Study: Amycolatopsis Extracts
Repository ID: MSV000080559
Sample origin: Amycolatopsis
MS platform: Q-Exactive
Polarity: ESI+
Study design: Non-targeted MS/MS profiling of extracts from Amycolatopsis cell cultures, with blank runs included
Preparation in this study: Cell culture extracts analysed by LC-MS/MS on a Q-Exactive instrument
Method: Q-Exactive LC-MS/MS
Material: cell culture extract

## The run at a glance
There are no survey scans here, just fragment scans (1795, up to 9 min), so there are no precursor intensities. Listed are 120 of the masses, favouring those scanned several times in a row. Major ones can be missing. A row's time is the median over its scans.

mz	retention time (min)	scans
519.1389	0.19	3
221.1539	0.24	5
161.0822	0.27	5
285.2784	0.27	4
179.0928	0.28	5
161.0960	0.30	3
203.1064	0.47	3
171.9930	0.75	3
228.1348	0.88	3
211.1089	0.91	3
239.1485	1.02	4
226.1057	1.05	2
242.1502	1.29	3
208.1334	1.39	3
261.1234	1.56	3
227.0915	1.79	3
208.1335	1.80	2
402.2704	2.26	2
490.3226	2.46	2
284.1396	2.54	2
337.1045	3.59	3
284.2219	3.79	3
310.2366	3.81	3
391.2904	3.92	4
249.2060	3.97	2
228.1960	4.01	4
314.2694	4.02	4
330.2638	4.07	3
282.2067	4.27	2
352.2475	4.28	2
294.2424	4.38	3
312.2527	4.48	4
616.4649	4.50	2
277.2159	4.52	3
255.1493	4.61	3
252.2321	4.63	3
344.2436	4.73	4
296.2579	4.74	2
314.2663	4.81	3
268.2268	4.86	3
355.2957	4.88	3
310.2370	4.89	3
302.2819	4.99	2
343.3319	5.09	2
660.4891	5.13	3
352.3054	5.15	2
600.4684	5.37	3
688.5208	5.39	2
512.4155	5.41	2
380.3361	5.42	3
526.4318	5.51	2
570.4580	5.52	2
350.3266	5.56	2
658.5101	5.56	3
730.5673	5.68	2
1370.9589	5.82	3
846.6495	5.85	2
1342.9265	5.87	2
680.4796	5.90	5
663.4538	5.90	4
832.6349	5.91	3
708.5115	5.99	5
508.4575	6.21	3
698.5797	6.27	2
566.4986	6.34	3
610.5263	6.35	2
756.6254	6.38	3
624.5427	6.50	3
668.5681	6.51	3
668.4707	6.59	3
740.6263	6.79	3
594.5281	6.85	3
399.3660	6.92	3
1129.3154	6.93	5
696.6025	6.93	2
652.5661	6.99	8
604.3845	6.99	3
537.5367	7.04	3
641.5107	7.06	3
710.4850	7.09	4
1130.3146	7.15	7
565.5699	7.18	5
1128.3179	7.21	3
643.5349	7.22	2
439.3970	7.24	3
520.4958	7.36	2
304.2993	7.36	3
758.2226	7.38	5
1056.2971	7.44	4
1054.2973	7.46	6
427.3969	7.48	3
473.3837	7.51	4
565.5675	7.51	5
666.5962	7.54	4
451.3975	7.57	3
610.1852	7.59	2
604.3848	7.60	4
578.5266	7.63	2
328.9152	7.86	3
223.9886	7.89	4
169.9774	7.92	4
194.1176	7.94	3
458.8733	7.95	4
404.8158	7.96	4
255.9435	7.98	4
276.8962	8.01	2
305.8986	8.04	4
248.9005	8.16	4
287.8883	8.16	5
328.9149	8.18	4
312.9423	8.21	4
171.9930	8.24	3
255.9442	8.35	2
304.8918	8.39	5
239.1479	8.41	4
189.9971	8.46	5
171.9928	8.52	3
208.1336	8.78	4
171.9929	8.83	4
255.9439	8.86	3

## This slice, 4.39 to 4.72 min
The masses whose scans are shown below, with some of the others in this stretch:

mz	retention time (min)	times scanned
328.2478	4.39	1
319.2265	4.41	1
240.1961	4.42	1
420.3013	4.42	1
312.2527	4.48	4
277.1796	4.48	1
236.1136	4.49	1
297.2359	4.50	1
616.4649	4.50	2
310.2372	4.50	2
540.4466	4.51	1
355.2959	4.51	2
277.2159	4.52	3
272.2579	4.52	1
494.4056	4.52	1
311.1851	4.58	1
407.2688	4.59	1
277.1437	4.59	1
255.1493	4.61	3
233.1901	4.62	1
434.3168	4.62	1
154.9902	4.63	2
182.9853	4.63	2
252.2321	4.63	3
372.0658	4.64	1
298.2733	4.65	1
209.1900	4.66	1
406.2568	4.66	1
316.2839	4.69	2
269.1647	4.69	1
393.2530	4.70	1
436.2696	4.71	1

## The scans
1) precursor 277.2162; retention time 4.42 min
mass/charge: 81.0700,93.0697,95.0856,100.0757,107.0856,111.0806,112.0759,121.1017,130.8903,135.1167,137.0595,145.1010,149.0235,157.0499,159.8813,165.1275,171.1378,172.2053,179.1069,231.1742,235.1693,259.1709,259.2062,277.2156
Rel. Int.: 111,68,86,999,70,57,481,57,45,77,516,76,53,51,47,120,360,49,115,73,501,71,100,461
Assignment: Ion formula C18H29O2+; adduct and structure open. May be an in-source fragment.
Annotated peaks: 81.0700 = C6H9+; 93.0697 = C7H9+; 95.0856 = C7H11+; 107.0856 = C8H11+; 111.0806 = C7H11O+; 121.1017 = C9H13+; 135.1167 = C10H15+; 137.0595 = C8H9O2+; 145.1010 = C11H13+; 165.1275 = C11H17O+; 171.1378 = C10H19O2+; 179.1069 = C11H15O2+ loss of C7H14; 231.1742 = C16H23O+ loss of C2H6O; 235.1693 = C15H23O2+ loss of C3H6; 259.2062 = C18H27O+ loss of H2O; 277.2156 = C18H29O2+ precursor

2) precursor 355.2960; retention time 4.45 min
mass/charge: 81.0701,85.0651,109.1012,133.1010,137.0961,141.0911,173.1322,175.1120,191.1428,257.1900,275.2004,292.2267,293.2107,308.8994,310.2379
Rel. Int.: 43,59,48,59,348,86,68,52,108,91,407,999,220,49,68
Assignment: Ion formula probably C20H39N2O3+. This ion alone may not settle the call.
Annotated peaks: 81.0701 = C6H9+; 85.0651 = C5H9O+; 109.1012 = C8H13+; 133.1010 = C10H13+; 137.0961 = C9H13O+; 141.0911 = C8H13O2+; 173.1322 = C13H17+; 175.1120 = C12H15O+; 191.1428 = C13H19O+; 292.2267 = C18H30NO2+; 310.2379 = C18H32NO3+ loss of C2H7N

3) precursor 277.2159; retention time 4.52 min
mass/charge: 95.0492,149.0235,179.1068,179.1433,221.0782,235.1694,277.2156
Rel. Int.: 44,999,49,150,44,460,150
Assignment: Ion formula C18H29O2+; adduct and structure open. A better scan would help confirm this.

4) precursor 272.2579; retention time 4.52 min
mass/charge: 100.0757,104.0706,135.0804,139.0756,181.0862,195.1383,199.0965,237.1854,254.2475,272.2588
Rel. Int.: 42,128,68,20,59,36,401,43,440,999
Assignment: C16H34NO2+; most likely C16H33NO2 as [M+H]+. No structure assigned.
Annotated peaks: 100.0757 = C5H10NO+; 104.0706 = C4H10NO2+; 254.2475 = C16H32NO+ loss of H2O; 272.2588 = C16H34NO2+ precursor

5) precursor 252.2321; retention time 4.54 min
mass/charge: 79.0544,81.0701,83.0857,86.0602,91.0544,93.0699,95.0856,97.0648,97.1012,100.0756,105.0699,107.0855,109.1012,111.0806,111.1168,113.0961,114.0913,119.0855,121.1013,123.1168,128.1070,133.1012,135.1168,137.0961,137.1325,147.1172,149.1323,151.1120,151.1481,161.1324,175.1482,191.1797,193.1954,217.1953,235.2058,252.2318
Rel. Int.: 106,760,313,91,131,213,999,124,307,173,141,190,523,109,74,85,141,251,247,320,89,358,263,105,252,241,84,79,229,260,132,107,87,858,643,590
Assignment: C16H30NO+; most likely C16H29NO as [M+H]+. No structure assigned.
Annotated peaks: 79.0544 = C6H7+; 81.0701 = C6H9+; 83.0857 = C6H11+; 86.0602 = C4H8NO+; 91.0544 = C7H7+; 93.0699 = C7H9+; 95.0856 = C7H11+; 97.0648 = C6H9O+; 97.1012 = C7H13+; 100.0756 = C5H10NO+; 105.0699 = C8H9+; 107.0855 = C8H11+; 109.1012 = C8H13+; 111.0806 = C7H11O+; 111.1168 = C8H15+; 113.0961 = C7H13O+; 114.0913 = C6H12NO+; 119.0855 = C9H11+; 121.1013 = C9H13+; 123.1168 = C9H15+; 128.1070 = C7H14NO+; 133.1012 = C10H13+; 135.1168 = C10H15+; 137.0961 = C9H13O+; 137.1325 = C10H17+; 149.1323 = C11H17+; 151.1120 = C10H15O+; 151.1481 = C11H19+; 175.1482 = C13H19+; 191.1797 = C14H23+ loss of C2H7NO; 193.1954 = C14H25+ loss of C2H5NO; 217.1953 = C16H25+ loss of H2O + NH3; 235.2058 = C16H27O+ loss of NH3; 252.2318 = C16H30NO+ precursor

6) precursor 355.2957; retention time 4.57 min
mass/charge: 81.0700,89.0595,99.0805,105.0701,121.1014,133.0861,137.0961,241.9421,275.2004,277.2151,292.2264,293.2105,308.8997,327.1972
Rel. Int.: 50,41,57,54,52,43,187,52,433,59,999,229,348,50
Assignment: Ion formula probably C20H39N2O3+. This ion alone may not settle the call.
Annotated peaks: 81.0700 = C6H9+; 99.0805 = C6H11O+; 105.0701 = C8H9+; 121.1014 = C9H13+; 137.0961 = C9H13O+; 292.2264 = C18H30NO2+

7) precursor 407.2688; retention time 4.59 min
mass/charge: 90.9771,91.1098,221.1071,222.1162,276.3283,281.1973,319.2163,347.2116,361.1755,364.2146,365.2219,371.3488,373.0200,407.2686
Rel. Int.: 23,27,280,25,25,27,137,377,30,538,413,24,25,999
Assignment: Ion formula probably C26H35N2O2+.
Annotated peaks: 221.1071 = C15H13N2+; 319.2163 = C22H27N2+ loss of C4H8O2; 347.2116 = C23H27N2O+ loss of C3H8O; 364.2146 = C23H28N2O2+•; 365.2219 = C23H29N2O2+ loss of C3H6; 407.2686 = C26H35N2O2+ precursor
Chance of each structure for C26H34N2O2 [M+H]+: 0.12 CC(C)c1c(Nc2ccccc2)cc2c(c1N)CC1C(C)(CCCC1(C)C(=O)O)C2; 0.05 Cc1cc2c(cc1N(CC1CC1)c1ccc(C(=O)O)cc1)C(C)(C)CCN2C(C)C; 0.04 Cc1cc2c(cc1N(CC1CC1)c1ccccc1C(=O)O)C(C)(C)CCN2C(C)C; 0.79 not listed

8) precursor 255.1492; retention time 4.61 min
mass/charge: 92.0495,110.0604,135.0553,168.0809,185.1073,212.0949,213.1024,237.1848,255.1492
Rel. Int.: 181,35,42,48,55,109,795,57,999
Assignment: C16H19N2O+; most likely C16H18N2O as [M+H]+. No structure assigned.
Annotated peaks: 92.0495 = C6H6N+; 110.0604 = C6H8NO+; 135.0553 = C7H7N2O+; 168.0809 = C12H10N+ loss of C4H9NO; 185.1073 = C12H13N2+ loss of C4H6O; 212.0949 = C13H12N2O+•; 213.1024 = C13H13N2O+ loss of C3H6; 255.1492 = C16H19N2O+ precursor
Chance of each structure for C16H18N2O [M+H]+: 0.19 N-[4-(N-propan-2-ylanilino)phenyl]formamide, CC(C)N(c1ccccc1)c1ccc(NC=O)cc1; 0.11 CC(C)N(C=O)c1ccc(Nc2ccccc2)cc1 (in silico); 0.70 not listed

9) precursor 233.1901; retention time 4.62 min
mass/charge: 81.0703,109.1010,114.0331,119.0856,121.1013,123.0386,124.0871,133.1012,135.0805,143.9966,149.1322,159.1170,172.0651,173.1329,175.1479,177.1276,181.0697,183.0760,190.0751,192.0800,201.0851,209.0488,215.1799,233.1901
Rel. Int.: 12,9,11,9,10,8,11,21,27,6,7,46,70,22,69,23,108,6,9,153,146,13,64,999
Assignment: Ion formula probably C16H25O+.

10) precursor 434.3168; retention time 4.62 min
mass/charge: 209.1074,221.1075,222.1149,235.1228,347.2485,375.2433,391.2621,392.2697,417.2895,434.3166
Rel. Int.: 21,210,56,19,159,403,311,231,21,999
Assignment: Ion formula C28H40N3O+; adduct and structure open.
Annotated peaks: 209.1074 = C14H13N2+; 221.1075 = C15H13N2+; 222.1149 = C15H14N2+•; 235.1228 = C16H15N2+; 347.2485 = C24H31N2+ loss of C4H9NO; 375.2433 = C25H31N2O+ loss of C3H9N; 391.2621 = C25H33N3O+•; 392.2697 = C25H34N3O+ loss of C3H6; 417.2895 = C28H37N2O+ loss of NH3; 434.3166 = C28H40N3O+ precursor

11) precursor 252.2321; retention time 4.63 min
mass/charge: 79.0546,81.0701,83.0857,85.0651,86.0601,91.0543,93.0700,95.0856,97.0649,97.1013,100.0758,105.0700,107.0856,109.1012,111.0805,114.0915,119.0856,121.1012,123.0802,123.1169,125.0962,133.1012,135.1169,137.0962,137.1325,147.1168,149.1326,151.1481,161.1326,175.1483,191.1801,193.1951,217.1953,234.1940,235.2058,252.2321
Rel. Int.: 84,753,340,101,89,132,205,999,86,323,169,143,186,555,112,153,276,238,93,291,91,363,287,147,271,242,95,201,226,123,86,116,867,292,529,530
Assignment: Tentatively the lipid FA 16:2 amide (C16H29NO, [M+H]+).
Annotated peaks: 79.0546 = C6H7+; 81.0701 = C6H9+; 83.0857 = C6H11+; 85.0651 = C5H9O+; 86.0601 = C4H8NO+; 91.0543 = C7H7+; 93.0700 = C7H9+; 95.0856 = C7H11+; 97.0649 = C6H9O+; 97.1013 = C7H13+; 100.0758 = C5H10NO+; 105.0700 = C8H9+; 107.0856 = C8H11+; 109.1012 = C8H13+; 111.0805 = C7H11O+; 114.0915 = C6H12NO+; 119.0856 = C9H11+; 121.1012 = C9H13+; 123.0802 = C8H11O+; 123.1169 = C9H15+; 125.0962 = C8H13O+; 133.1012 = C10H13+; 135.1169 = C10H15+; 137.0962 = C9H13O+; 137.1325 = C10H17+; 149.1326 = C11H17+; 151.1481 = C11H19+; 175.1483 = C13H19+; 191.1801 = C14H23+ loss of C2H7NO; 193.1951 = C14H25+ loss of C2H5NO; 217.1953 = C16H25+ loss of H2O + NH3; 235.2058 = C16H27O+ loss of NH3; 252.2321 = C16H30NO+ precursor

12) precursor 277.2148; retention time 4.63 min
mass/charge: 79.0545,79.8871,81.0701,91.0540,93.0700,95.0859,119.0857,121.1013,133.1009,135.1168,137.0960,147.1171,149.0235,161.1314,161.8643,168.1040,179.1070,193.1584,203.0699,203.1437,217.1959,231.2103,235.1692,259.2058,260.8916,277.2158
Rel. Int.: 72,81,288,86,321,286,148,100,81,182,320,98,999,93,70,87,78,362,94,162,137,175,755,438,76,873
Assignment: Ion formula probably C18H29O2+. May be an in-source fragment.
Annotated peaks: 79.0545 = C6H7+; 81.0701 = C6H9+; 91.0540 = C7H7+; 93.0700 = C7H9+; 95.0859 = C7H11+; 119.0857 = C9H11+; 121.1013 = C9H13+; 133.1009 = C10H13+; 135.1168 = C10H15+; 137.0960 = C9H13O+; 147.1171 = C11H15+; 179.1070 = C11H15O2+ loss of C7H14; 193.1584 = C13H21O+ loss of C5H8O; 203.1437 = C14H19O+ loss of C4H10O; 217.1959 = C16H25+ loss of C2H4O2; 231.2103 = C17H27+ loss of CH2O2; 235.1692 = C15H23O2+ loss of C3H6; 259.2058 = C18H27O+ loss of H2O; 277.2158 = C18H29O2+ precursor

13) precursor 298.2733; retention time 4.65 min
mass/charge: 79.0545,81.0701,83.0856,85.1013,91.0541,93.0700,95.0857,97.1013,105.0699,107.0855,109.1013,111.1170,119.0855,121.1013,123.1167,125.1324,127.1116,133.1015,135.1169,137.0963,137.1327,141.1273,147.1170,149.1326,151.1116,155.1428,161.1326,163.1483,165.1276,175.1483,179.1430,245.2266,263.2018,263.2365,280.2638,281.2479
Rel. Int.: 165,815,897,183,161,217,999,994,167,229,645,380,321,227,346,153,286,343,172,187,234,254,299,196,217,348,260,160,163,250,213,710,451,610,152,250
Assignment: Ion formula C18H36NO2+; adduct and structure open. Class: Fatty Acyls.
Annotated peaks: 79.0545 = C6H7+; 81.0701 = C6H9+; 83.0856 = C6H11+; 85.1013 = C6H13+; 91.0541 = C7H7+; 93.0700 = C7H9+; 95.0857 = C7H11+; 97.1013 = C7H13+; 105.0699 = C8H9+; 107.0855 = C8H11+; 109.1013 = C8H13+; 111.1170 = C8H15+; 119.0855 = C9H11+; 121.1013 = C9H13+; 123.1167 = C9H15+; 125.1324 = C9H17+; 127.1116 = C8H15O+; 133.1015 = C10H13+; 135.1169 = C10H15+; 137.0963 = C9H13O+; 137.1327 = C10H17+; 141.1273 = C9H17O+; 147.1170 = C11H15+; 149.1326 = C11H17+; 151.1116 = C10H15O+; 155.1428 = C10H19O+; 161.1326 = C12H17+; 163.1483 = C12H19+; 245.2266 = C18H29+ loss of 2 H2O + NH3; 263.2365 = C18H31O+ loss of H2O + NH3; 280.2638 = C18H34NO+ loss of H2O; 281.2479 = C18H33O2+ loss of NH3

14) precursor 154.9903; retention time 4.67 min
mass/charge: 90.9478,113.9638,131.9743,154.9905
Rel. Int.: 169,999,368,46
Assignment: Reads as iron adduct ion (FeC4H7N2O+).

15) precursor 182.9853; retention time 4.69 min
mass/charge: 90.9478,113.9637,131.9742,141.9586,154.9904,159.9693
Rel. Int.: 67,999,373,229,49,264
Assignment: Reads as inorganic or metal-containing ion.

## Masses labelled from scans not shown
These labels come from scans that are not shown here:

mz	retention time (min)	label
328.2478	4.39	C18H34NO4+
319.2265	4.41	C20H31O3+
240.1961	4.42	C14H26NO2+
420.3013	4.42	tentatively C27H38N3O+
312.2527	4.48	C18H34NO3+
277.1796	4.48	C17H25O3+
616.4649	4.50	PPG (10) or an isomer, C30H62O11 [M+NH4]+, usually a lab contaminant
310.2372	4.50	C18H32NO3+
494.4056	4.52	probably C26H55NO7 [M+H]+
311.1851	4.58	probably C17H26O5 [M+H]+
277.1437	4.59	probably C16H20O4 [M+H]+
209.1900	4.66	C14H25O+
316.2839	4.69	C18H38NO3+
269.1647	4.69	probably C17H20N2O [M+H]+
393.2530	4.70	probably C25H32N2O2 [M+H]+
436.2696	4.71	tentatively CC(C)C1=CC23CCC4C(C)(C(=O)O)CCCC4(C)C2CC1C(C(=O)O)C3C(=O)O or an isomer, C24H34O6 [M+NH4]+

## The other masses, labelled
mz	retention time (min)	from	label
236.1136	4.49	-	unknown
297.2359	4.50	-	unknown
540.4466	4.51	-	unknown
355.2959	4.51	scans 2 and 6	tentatively C20H39N2O3+
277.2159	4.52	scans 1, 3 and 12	C18H29O2+
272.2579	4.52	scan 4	probably C16H33NO2 [M+H]+
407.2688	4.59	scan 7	tentatively C26H35N2O2+
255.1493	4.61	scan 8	probably C16H18N2O [M+H]+
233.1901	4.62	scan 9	tentatively C16H25O+
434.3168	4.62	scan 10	C28H40N3O+
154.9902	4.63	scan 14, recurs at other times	probably an iron adduct ion (perhaps background, or a peak's tail)
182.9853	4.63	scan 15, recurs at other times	probably an inorganic or metal-containing ion (perhaps background, or a peak's tail)
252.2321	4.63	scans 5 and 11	tentatively FA 16:2 amide, C16H29NO [M+H]+
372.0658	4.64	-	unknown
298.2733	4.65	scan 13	C18H36NO2+
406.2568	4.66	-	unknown